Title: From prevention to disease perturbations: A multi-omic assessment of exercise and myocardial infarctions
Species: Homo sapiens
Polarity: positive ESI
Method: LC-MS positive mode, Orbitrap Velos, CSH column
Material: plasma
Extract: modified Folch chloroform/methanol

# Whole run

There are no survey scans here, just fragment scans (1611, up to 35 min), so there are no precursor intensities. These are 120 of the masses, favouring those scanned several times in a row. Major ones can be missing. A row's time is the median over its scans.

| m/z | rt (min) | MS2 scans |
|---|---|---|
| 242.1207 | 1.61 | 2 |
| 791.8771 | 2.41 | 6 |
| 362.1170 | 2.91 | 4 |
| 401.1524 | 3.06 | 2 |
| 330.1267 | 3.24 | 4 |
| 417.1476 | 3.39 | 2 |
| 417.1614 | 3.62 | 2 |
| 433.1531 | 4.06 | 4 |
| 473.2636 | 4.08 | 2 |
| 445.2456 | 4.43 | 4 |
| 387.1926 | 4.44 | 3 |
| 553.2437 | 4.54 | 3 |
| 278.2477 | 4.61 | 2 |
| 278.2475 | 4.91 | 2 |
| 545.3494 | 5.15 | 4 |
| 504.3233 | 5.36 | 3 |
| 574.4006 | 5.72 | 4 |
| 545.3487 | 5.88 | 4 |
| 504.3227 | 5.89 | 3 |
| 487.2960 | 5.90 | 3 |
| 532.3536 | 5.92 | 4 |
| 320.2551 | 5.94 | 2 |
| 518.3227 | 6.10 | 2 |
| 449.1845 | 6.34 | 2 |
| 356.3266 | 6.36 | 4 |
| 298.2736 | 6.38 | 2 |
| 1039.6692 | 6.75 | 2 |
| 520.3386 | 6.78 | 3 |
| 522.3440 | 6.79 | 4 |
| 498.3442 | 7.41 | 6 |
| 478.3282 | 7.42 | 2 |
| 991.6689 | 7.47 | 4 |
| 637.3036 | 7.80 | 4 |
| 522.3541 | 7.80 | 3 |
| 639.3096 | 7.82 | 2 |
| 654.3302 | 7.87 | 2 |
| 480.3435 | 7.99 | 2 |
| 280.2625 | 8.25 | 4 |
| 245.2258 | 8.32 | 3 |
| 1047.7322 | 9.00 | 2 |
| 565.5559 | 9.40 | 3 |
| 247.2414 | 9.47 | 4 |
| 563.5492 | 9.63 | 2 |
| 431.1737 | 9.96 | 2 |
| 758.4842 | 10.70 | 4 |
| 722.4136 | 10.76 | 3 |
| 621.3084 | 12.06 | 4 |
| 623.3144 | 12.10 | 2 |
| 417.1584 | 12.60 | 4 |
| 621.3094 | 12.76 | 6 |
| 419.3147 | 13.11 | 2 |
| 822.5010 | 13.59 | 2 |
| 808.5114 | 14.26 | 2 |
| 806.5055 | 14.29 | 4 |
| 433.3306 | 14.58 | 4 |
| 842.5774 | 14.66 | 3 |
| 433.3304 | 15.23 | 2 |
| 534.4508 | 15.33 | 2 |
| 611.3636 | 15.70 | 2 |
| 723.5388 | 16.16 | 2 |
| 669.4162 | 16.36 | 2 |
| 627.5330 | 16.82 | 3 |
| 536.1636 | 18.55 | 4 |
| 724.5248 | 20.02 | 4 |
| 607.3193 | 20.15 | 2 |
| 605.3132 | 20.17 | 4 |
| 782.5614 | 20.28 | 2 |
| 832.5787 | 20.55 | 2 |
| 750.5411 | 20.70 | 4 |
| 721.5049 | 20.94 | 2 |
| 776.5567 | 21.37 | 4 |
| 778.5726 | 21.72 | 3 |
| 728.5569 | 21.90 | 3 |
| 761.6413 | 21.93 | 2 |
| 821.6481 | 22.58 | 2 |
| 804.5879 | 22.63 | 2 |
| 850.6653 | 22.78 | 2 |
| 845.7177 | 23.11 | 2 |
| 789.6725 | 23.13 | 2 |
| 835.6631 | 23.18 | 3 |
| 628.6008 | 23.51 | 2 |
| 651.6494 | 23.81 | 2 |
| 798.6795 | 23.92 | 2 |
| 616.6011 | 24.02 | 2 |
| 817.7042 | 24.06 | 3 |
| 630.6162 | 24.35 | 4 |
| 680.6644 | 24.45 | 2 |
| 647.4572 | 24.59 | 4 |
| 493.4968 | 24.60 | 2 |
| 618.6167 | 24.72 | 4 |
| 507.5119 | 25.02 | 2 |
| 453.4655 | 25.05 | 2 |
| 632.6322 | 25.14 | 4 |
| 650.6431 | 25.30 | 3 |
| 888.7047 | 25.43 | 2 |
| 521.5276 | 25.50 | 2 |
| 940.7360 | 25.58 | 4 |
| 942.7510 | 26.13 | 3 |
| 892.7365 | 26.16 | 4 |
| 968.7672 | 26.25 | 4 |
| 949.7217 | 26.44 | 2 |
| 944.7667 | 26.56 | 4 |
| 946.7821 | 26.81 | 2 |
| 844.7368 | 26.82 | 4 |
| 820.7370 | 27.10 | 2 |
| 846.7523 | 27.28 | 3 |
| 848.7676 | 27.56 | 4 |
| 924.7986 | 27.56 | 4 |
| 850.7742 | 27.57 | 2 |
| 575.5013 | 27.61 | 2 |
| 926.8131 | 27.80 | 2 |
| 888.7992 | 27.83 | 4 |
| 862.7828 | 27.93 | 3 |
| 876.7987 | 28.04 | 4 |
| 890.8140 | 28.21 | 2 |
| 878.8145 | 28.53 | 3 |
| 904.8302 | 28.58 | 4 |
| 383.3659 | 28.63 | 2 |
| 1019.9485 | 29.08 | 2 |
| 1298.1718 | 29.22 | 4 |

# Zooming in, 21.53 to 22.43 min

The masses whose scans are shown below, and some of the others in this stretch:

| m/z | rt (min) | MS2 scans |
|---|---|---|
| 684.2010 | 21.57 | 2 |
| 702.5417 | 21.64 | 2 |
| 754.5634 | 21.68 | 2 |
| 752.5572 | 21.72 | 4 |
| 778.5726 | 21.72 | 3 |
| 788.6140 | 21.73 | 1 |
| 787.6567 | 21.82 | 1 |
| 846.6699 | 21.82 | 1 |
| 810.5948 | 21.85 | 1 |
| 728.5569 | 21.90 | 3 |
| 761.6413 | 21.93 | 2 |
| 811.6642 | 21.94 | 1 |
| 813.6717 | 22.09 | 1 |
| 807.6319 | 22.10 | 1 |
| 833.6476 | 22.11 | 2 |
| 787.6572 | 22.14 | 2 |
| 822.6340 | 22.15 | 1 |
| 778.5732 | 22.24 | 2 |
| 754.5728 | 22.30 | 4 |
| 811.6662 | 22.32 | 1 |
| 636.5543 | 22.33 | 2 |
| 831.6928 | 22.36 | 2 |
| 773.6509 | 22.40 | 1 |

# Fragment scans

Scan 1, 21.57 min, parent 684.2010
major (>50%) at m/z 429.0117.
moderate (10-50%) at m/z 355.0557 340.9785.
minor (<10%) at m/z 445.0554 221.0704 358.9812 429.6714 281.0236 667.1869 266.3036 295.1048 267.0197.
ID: Reads as siloxane background ion. A better scan would help confirm this. Confidence 0.93.

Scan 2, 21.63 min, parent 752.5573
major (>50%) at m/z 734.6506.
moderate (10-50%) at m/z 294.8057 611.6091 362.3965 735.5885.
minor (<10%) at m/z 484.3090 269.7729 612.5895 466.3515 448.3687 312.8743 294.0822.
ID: Best ion formula, uncertain: C43H79NO7P+. A better scan would help confirm this. Much of the strong signal is not assigned to this ion.

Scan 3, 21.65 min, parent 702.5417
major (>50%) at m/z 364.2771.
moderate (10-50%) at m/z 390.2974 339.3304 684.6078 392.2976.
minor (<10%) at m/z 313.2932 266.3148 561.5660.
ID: Likely formula C39H76NO7P ([M+H]+, ion C39H77NO7P+). Confidence 0.92. Likely class: Glycerophospholipids. A better scan would help confirm this.

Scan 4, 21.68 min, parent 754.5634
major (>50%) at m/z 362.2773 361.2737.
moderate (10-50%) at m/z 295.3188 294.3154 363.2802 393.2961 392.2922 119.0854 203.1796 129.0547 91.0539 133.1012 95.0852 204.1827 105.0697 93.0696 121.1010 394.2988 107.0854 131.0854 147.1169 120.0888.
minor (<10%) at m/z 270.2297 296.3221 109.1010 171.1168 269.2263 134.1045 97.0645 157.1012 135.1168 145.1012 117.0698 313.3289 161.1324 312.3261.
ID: By mass alone: 171.1168 C13H15+, 161.1324 C12H17+, 157.1012 C12H13+, 147.1169 C11H15+, 145.1012 C11H13+, 135.1168 C10H15+, 133.1012 C10H13+, 131.0854 C10H11+, 129.0547 C6H9O3+, 121.1010 C9H13+, 119.0854 C9H11+, 117.0698 C9H9+, 109.1010 C8H13+, 107.0854 C8H11+, 105.0697 C8H9+, 97.0645 C6H9O+, 95.0852 C7H11+, 93.0696 C7H9+, 91.0539 C7H7+. Possible markers: 91.0539 (benzyl or tropylium).

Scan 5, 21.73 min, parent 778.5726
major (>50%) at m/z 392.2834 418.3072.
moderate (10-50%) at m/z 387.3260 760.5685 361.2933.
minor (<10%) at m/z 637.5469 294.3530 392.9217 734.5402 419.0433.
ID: A weak lead: PE O-40:6, C45H80NO7P, [M+H]+. A better scan would help confirm this. Confidence 0.52.
Annotated peaks:
  m/z 387.3260 C26H43O2+
  m/z 418.3072 C22H45NO4P+

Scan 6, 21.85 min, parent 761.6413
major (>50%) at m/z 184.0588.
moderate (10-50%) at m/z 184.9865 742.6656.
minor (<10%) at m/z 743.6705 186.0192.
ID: Best ion formula, uncertain: C43H88N2O6P+. What was isolated is the M+2 isotope of that ion.

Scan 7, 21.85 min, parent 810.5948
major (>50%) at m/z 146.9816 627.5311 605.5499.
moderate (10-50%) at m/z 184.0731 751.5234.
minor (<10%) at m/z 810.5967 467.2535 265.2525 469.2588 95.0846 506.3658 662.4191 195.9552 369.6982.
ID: The ion is C44H86NNaO8P+. A better scan would help confirm this. Confidence 0.92.
Annotated peaks:
  m/z 146.9816 C2H5NaO4P+
  m/z 467.2535 C23H41NaO6P+
  m/z 627.5311 C39H72NaO4+
  m/z 751.5234 C41H77NaO8P+ (C3H9N lost)
  m/z 810.5967 C44H86NNaO8P+ precursor

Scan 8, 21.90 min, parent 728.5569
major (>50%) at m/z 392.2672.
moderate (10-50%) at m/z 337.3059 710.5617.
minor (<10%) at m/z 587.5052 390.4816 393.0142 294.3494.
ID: Best ion formula, uncertain: C41H79NO7P+. Confidence 0.61.

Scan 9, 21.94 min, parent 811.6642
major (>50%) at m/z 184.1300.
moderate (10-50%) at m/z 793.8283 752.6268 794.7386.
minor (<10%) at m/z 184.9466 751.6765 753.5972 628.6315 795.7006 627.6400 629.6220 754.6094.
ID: Best ion formula, uncertain: C47H92N2O6P+. A better scan would help confirm this. Much of the strong signal is not assigned to this ion.

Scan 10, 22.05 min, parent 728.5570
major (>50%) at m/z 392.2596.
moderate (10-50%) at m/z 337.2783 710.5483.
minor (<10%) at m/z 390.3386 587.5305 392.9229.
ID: Best ion formula, uncertain: C41H79NO7P+. Confidence 0.61.
Annotated peaks:
  m/z 392.2596 C26H34NO2+
  m/z 710.5483 C41H77NO6P+ (H2O lost)

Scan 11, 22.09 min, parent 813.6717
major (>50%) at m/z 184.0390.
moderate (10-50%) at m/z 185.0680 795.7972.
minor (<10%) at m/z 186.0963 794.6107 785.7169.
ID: A weak lead: SM 42:3;O2, C47H91N2O6P, [M+H]+. What was isolated is the M+2 isotope of that ion. Confidence 0.54.

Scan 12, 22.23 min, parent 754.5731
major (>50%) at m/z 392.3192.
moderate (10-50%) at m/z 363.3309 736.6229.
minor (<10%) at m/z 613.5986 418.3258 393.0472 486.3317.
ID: Best ion formula, uncertain: C43H81NO7P+. Confidence 0.72.

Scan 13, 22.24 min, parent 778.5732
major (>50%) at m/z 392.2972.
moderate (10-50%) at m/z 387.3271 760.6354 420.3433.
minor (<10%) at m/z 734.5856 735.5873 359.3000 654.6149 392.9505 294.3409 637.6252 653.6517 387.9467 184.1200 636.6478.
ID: Best ion formula, uncertain: C45H81NO7P+.

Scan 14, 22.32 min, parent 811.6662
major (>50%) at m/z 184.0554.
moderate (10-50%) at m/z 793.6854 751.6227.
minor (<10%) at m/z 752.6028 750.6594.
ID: Best ion formula, uncertain: C47H92N2O6P+. A better scan would help confirm this. Much of the strong signal is not assigned to this ion.

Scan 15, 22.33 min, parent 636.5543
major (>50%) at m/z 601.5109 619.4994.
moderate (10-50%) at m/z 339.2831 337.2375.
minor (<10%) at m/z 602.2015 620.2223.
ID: Best ion formula, uncertain: C39H74NO5+. A better scan would help confirm this. Much of the strong signal is not assigned to this ion.

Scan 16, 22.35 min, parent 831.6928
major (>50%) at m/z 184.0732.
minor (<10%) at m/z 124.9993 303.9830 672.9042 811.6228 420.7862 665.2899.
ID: Likely formula C47H95N2O7P ([M+H]+, ion C47H96N2O7P+). Confidence 0.81.
Annotated peaks:
  m/z 184.0732 C5H15NO4P+

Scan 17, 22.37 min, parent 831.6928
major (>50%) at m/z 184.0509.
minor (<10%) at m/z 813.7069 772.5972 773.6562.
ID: Likely formula C47H95N2O7P ([M+H]+, ion C47H96N2O7P+). A better scan would help confirm this. Confidence 0.75.
Annotated peaks:
  m/z 184.0509 C12H8O2+•

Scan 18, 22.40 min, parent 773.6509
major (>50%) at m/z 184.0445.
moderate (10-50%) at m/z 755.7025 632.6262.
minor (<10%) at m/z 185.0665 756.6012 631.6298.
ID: The ion is C44H90N2O6P+. A better scan would help confirm this.

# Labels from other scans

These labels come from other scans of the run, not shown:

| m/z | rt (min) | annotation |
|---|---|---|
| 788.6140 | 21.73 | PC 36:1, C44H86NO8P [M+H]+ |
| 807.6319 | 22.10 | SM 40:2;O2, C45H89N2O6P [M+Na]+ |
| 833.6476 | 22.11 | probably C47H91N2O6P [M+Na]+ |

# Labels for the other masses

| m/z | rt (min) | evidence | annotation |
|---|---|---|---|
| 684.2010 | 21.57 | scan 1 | probably a siloxane background ion |
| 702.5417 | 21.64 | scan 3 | probably C39H76NO7P [M+H]+ |
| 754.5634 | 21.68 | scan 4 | no label |
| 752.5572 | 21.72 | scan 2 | tentatively C43H79NO7P+ (the spectrum may be mixed) |
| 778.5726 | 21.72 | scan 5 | tentatively PE O-40:6, C45H80NO7P [M+H]+ |
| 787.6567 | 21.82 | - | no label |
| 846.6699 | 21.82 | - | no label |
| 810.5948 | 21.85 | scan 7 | probably C44H86NNaO8P+ |
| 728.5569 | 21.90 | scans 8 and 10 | tentatively C41H79NO7P+ |
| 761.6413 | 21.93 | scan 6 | perhaps an isotope peak of C43H88N2O6P+ |
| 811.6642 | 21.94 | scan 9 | tentatively C47H92N2O6P+ (the spectrum may be mixed) |
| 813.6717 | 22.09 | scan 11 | perhaps an isotope peak of C47H92N2O6P+ |
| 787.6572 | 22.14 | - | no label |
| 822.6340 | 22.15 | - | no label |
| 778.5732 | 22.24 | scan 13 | tentatively C45H81NO7P+ |
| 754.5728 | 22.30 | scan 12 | tentatively C43H81NO7P+ |
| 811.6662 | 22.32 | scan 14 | tentatively C47H92N2O6P+ (the spectrum may be mixed) |
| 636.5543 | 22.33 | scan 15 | tentatively C39H74NO5+ (the spectrum may be mixed) |
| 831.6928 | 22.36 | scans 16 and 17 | probably C47H95N2O7P [M+H]+ |
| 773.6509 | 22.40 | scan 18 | probably C44H90N2O6P+ |